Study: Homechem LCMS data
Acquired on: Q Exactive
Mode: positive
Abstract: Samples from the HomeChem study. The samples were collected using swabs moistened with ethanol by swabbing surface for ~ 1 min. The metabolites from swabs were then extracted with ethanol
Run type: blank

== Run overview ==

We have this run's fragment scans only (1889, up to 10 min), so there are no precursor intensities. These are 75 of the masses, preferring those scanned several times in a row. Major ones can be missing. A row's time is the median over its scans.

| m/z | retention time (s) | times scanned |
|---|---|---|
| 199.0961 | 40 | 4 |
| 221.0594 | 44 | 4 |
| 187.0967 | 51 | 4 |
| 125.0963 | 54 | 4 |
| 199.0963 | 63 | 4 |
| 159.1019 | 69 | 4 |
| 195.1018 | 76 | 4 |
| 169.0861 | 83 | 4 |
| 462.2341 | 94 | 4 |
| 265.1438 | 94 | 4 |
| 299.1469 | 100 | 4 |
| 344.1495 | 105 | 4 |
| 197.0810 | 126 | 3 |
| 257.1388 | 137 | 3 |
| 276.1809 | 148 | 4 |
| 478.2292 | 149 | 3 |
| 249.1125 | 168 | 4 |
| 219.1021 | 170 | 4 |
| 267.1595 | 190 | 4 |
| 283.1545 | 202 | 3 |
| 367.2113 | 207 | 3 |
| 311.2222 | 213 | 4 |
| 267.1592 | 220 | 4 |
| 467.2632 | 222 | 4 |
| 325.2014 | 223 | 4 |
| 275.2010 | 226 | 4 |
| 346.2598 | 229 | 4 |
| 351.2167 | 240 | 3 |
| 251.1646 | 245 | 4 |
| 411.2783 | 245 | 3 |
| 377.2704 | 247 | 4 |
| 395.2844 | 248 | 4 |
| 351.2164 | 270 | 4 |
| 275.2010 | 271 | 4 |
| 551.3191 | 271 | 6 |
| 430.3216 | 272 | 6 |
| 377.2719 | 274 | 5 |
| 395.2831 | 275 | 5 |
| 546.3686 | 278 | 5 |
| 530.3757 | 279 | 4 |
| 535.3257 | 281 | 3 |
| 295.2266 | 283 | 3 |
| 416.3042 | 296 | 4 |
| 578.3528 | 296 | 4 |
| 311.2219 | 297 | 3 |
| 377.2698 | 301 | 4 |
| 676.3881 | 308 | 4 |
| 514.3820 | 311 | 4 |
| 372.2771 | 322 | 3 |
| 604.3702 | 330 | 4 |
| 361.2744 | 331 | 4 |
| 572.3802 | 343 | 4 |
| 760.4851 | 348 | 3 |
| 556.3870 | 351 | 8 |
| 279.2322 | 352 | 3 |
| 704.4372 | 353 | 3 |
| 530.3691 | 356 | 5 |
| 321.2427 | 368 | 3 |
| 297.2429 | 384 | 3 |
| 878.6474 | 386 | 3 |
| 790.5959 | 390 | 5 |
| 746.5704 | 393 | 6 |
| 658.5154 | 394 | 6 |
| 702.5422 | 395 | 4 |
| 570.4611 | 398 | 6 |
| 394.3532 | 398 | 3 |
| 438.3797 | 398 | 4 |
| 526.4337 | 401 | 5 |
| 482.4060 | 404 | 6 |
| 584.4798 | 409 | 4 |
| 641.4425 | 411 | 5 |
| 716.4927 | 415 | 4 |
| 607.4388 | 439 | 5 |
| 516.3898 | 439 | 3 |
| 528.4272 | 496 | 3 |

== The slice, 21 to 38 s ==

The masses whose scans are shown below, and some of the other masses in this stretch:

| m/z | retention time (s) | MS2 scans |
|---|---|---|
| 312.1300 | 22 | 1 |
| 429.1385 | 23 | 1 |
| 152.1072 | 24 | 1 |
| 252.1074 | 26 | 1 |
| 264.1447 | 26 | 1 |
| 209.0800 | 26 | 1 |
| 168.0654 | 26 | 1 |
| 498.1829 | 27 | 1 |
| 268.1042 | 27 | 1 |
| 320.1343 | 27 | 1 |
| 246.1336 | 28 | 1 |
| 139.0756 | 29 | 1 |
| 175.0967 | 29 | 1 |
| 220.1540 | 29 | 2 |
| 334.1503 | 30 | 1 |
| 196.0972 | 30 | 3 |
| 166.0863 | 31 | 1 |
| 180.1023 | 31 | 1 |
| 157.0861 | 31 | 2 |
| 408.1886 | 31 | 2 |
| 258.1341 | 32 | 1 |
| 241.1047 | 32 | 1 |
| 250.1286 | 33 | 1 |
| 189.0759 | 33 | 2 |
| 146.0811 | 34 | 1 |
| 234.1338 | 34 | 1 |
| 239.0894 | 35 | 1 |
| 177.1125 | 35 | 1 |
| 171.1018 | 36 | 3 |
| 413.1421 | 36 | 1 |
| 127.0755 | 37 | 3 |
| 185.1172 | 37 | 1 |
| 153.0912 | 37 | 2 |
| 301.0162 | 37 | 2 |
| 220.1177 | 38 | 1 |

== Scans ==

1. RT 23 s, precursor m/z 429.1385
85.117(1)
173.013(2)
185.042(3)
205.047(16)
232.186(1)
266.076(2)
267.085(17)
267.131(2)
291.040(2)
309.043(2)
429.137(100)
Tentatively COc1cc(C(O)C(O)CO)cc(OC)c1OC1OC(CO)C(O)C(O)C1O or a related isomer (C17H26O11, [M+Na]+).
Annotated peaks: m/z 429.137 C17H26NaO11+ (precursor); m/z 309.043 C8H14NaO11+; m/z 267.085 C11H16NaO6+; m/z 205.047 C9H10NaO4+; m/z 185.042 C6H10NaO5+

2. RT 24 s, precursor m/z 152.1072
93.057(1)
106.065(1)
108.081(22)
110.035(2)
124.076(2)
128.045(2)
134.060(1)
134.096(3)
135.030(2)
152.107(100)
Likely formula C9H13NO ([M+H]+, ion C9H14NO+).
Annotated peaks: m/z 152.107 C9H14NO+ (precursor); m/z 134.096 C9H12N+ (H2O lost); m/z 124.076 C7H10NO+ (C2H4 lost); m/z 108.081 C7H10N+ (C2H4O lost); m/z 106.065 C7H8N+ (C2H6O lost)

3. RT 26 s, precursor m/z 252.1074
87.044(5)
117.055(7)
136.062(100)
Fragments with one fitting formula: 136.062 C5H6N5+, 117.055 C5H9O3+, 87.044 C4H7O2+. Commonly read as 136.062 (protonated adenine), though other structures fit.

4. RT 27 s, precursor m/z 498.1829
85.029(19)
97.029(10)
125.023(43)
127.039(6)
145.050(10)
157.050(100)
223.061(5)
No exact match. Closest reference: Orcinol gentiobioside, Cc1cc(O)cc(OC2OC(COC3OC(CO)C(O)C(O)C3O)C(O)C(O)C2O)c1 ([M+NH4]+ 466.1919), shifted by +31.9898 (+O2). Ion C19H32NO14+, neutral C19H28O14. Treat the relationship as a lead only.
Annotated peaks: m/z 223.061 C11H11O5+; m/z 157.050 C7H9O4+; m/z 145.050 C6H9O4+; m/z 127.039 C6H7O3+; m/z 97.029 C5H5O2+; m/z 85.029 C4H5O2+

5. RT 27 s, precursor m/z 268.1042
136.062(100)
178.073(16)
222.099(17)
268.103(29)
[M+H]+ of C10H13N5O4; best candidate, uncertain: Adenosine, Nc1ncnc2c1ncn2C1OC(CO)C(O)C1O. Likely class: Imidazopyrimidines.
Annotated peaks: m/z 268.103 C10H14N5O4+ (precursor); m/z 222.099 C9H12N5O2+ (CH2O2 lost); m/z 178.073 C7H8N5O+ (C3H6O3 lost); m/z 136.062 C5H6N5+
Structure candidates for C10H13N5O4 [M+H]+, most likely first: Adenosine, Nc1ncnc2c1ncn2C1OC(CO)C(O)C1O 0.68; not listed 0.32

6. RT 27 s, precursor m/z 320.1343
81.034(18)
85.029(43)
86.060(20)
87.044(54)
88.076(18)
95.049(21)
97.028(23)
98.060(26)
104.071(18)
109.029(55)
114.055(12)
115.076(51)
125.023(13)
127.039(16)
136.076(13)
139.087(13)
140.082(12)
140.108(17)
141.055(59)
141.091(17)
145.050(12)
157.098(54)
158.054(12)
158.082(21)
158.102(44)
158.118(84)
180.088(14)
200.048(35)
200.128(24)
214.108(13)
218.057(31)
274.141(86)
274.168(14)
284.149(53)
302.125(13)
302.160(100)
The ion is C13H22NO8+. This scan alone may not settle the call.
Annotated peaks: m/z 302.125 C13H20NO7+ (H2O lost); m/z 218.057 C12H10O4+•; m/z 214.108 C10H16NO4+; m/z 200.128 C10H18NO3+; m/z 200.048 C12H8O3+•; m/z 158.118 C8H16NO2+; m/z 158.082 C7H12NO3+; m/z 145.050 C6H9O4+; m/z 141.091 C8H13O2+; m/z 141.055 C7H9O3+; m/z 127.039 C6H7O3+; m/z 125.023 C6H5O3+; m/z 115.076 C6H11O2+; m/z 109.029 C6H5O2+; m/z 97.028 C5H5O2+; m/z 95.049 C6H7O+; m/z 87.044 C4H7O2+; m/z 85.029 C4H5O2+; m/z 81.034 C5H5O+

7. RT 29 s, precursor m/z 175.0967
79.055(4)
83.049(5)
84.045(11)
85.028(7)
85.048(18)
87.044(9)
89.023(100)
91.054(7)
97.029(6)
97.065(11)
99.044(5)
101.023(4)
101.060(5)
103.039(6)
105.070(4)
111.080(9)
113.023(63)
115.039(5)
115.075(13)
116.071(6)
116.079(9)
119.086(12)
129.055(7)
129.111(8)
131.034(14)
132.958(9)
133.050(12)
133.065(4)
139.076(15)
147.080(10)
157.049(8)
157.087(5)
Likely formula C8H14O4 ([M+H]+, ion C8H15O4+).
Annotated peaks: m/z 157.087 C8H13O3+ (H2O lost); m/z 139.076 C8H11O2+ (2 H2O lost); m/z 133.050 C5H9O4+ (C3H6 lost); m/z 131.034 C5H7O4+ (C3H8 lost); m/z 129.055 C6H9O3+ (C2H6O lost); m/z 115.075 C6H11O2+ (C2H4O2 lost); m/z 115.039 C5H7O3+ (C3H8O lost); m/z 113.023 C5H5O3+; m/z 111.080 C7H11O+ (CH2O2 + H2O lost); m/z 103.039 C4H7O3+ (C4H8O lost); m/z 101.060 C5H9O2+ (C3H6O2 lost); m/z 101.023 C4H5O3+ (C4H10O lost); m/z 99.044 C5H7O2+ (C3H8O2 lost); m/z 97.065 C6H9O+ (C2H6O3 lost); m/z 97.029 C5H5O2+; m/z 91.054 C7H7+; m/z 89.023 C3H5O3+ (C5H10O lost); m/z 87.044 C4H7O2+ (C4H8O2 lost); m/z 85.028 C4H5O2+ (C4H10O2 lost); m/z 83.049 C5H7O+ (C3H8O3 lost); m/z 79.055 C6H7+

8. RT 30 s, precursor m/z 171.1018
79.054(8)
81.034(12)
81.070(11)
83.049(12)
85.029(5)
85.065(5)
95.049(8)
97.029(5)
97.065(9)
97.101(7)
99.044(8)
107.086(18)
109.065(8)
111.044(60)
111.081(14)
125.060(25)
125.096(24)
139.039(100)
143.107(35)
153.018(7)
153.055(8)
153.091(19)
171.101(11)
Likely formula C9H14O3 ([M+H]+, ion C9H15O3+).
Annotated peaks: m/z 171.101 C9H15O3+ (precursor); m/z 153.091 C9H13O2+ (H2O lost); m/z 143.107 C8H15O2+ (CO lost); m/z 125.060 C7H9O2+ (C2H6O lost); m/z 111.081 C7H11O+ (C2H4O2 lost); m/z 111.044 C6H7O2+ (C3H8O lost); m/z 109.065 C7H9O+ (C2H6O2 lost); m/z 107.086 C8H11+ (CH2O2 + H2O lost); m/z 99.044 C5H7O2+ (C4H8O lost); m/z 97.101 C7H13+ (C2H2O3 lost); m/z 97.065 C6H9O+ (C3H6O2 lost); m/z 97.029 C5H5O2+ (C4H10O lost); m/z 95.049 C6H7O+ (C3H8O2 lost); m/z 85.065 C5H9O+ (C4H6O2 lost); m/z 85.029 C4H5O2+ (C5H10O lost); m/z 83.049 C5H7O+ (C4H8O2 lost); m/z 81.070 C6H9+ (C3H6O3 lost); m/z 81.034 C5H5O+ (C4H10O2 lost); m/z 79.054 C6H7+ (C3H8O3 lost)

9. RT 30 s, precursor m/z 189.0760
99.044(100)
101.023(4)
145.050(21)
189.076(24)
Tentative composition C8H13O5+.
Annotated peaks: m/z 189.076 C8H13O5+ (precursor); m/z 145.050 C6H9O4+ (C2H4O lost); m/z 101.023 C4H5O3+ (C4H8O2 lost); m/z 99.044 C5H7O2+ (C3H6O3 lost)

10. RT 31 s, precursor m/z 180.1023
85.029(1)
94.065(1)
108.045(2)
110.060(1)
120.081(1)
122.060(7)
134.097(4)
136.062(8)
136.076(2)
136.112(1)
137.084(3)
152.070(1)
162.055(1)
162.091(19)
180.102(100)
Likely formula C10H13NO2 ([M+H]+, ion C10H14NO2+).
Annotated peaks: m/z 180.102 C10H14NO2+ (precursor); m/z 162.091 C10H12NO+ (H2O lost); m/z 152.070 C8H10NO2+ (C2H4 lost); m/z 137.084 C8H11NO+•; m/z 136.112 C9H14N+ (CO2 lost); m/z 136.076 C8H10NO+ (C2H4O lost); m/z 134.097 C9H12N+ (CH2O2 lost); m/z 122.060 C7H8NO+ (C3H6O lost); m/z 120.081 C8H10N+ (C2H4O2 lost); m/z 110.060 C6H8NO+ (C4H6O lost); m/z 108.045 C6H6NO+ (C4H8O lost); m/z 94.065 C6H8N+ (C4H6O2 lost); m/z 85.029 C4H5O2+ (C6H9N lost)
Structure candidates for C10H13NO2 [M+H]+, most likely first: Maltoxazine, O=C1CCC2=C1N1CCCC1OC2 0.06; CC(O)=C1CC(=O)C2=C1CCCN2 0.04; not listed 0.90

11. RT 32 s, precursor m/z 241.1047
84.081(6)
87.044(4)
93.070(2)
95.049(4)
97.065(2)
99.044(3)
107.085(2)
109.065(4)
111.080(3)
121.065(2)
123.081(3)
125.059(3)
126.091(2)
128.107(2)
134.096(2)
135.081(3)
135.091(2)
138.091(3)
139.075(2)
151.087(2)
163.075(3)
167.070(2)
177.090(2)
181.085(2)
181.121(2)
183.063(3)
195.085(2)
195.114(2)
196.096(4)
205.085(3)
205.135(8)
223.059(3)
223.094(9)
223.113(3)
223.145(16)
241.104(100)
Precursor loses H2O to 223.094, 2 H2O to 205.085. Fragments with one fitting formula: 151.087 C8H11N2O+, 134.096 C9H12N+, 99.044 C5H7O2+, 87.044 C4H7O2+, 84.081 C5H10N+. Commonly read as 84.081 (lysine or pipecolate immonium), though other structures fit.

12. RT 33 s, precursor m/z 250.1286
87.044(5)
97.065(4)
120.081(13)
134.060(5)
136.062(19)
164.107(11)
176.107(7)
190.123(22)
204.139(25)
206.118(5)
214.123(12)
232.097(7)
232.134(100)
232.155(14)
Tentative composition C10H20NO6+. This scan alone may not settle the call.

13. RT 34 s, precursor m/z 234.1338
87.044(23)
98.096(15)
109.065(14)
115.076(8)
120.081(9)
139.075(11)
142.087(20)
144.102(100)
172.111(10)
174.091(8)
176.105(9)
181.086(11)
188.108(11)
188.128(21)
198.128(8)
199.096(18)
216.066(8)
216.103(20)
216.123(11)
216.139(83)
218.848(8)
Likely formula C10H19NO5 ([M+H]+, ion C10H20NO5+). This scan alone may not settle the call.
Annotated peaks: m/z 216.123 C10H18NO4+ (H2O lost); m/z 199.096 C10H15O4+ (H2O + NH3 lost); m/z 188.128 C9H18NO3+ (CH2O2 lost); m/z 181.086 C10H13O3+ (2 H2O + NH3 lost); m/z 144.102 C7H14NO2+ (C3H6O3 lost); m/z 142.087 C7H12NO2+ (C3H8O3 lost); m/z 139.075 C8H11O2+; m/z 120.081 C8H10N+; m/z 115.076 C6H11O2+; m/z 109.065 C7H9O+; m/z 98.096 C6H12N+; m/z 87.044 C4H7O2+
Structure candidates for C10H19NO5 [M+H]+, most likely first: CC(C)CC(NC(C(=O)O)C(C)O)C(=O)O 0.19; not listed 0.81

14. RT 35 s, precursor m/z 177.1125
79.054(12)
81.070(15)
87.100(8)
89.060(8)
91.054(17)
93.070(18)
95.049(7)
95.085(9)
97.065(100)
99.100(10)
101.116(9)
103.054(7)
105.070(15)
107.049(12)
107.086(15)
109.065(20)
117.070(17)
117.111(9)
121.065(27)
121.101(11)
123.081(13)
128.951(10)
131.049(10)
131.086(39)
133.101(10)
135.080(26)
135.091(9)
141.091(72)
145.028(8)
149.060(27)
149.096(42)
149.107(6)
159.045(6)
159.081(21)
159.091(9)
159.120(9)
Precursor loses 2 H2O to 141.091. Fragments with one fitting formula: 89.060 C4H9O2+.

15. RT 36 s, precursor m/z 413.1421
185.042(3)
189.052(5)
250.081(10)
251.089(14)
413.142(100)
Tentatively COc1cc(CC(O)CO)cc(OC)c1OC1OC(CO)C(O)C(O)C1O or a related isomer (C17H26O10, [M+Na]+).
Annotated peaks: m/z 413.142 C17H26NaO10+ (precursor); m/z 251.089 C11H16NaO5+; m/z 250.081 C11H15NaO5+•; m/z 189.052 C9H10NaO3+; m/z 185.042 C6H10NaO5+

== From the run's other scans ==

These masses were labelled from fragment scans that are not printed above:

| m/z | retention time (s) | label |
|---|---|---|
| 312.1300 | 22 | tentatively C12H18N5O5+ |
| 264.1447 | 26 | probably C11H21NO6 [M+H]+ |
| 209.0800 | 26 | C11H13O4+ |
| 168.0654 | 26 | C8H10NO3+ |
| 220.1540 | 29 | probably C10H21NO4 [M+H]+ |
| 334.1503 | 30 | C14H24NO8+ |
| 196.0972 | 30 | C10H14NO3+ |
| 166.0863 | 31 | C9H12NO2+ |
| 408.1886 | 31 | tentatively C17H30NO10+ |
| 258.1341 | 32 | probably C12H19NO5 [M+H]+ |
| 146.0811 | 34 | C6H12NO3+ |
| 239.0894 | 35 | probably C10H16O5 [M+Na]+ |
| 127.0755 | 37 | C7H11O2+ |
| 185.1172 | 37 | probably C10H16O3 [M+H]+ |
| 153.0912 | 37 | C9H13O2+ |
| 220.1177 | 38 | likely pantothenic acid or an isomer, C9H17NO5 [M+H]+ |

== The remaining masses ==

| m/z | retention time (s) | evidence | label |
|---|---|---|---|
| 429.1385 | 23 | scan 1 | tentatively COc1cc(C(O)C(O)CO)cc(OC)c1OC1OC(CO)C(O)C(O)C1O or an isomer, C17H26O11 [M+Na]+ |
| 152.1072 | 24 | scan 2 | probably C9H13NO [M+H]+ |
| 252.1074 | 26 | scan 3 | not assigned |
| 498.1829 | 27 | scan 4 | probably C19H28O14 [M+NH4]+ |
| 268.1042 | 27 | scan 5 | tentatively Adenosine, C10H13N5O4 [M+H]+ |
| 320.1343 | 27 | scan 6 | probably C13H22NO8+ |
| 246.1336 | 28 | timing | probably [M+H-H2O]+ of the molecule that gives 264.1447 (C11H21NO6) |
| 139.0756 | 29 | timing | probably [M+H-2H2O]+ of the molecule that gives 175.0967 (C8H14O4) |
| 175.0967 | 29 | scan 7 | probably C8H14O4 [M+H]+ |
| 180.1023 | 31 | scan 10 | probably C10H13NO2 [M+H]+ |
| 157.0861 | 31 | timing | probably [M+H-H2O]+ of the molecule that gives 175.0967 (C8H14O4) |
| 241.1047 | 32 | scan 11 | not assigned |
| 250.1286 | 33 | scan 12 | tentatively C10H20NO6+ |
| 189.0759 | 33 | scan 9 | tentatively C8H13O5+ |
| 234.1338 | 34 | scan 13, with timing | probably [M+NH4]+ of the molecule that gives 239.0894 (C10H16O5) |
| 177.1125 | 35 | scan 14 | not assigned |
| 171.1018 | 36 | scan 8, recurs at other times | probably C9H14O3 [M+H]+ (perhaps background, or a peak's tail) |
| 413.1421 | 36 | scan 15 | tentatively COc1cc(CC(O)CO)cc(OC)c1OC1OC(CO)C(O)C(O)C1O or an isomer, C17H26O10 [M+Na]+ |
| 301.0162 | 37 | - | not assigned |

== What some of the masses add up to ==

- At 26 s, 2 masses probably come from one molecule, C11H21NO6: 264.1447 [M+H]+ and 246.1336 [M+H-H2O]+.
- At 29 s, 3 masses probably come from one molecule, C8H14O4: 175.0967 [M+H]+, 157.0861 [M+H-H2O]+ and 139.0756 [M+H-2H2O]+.
- At 35 s, 2 masses probably come from one molecule, C10H16O5: 239.0894 [M+Na]+ and 234.1338 [M+NH4]+.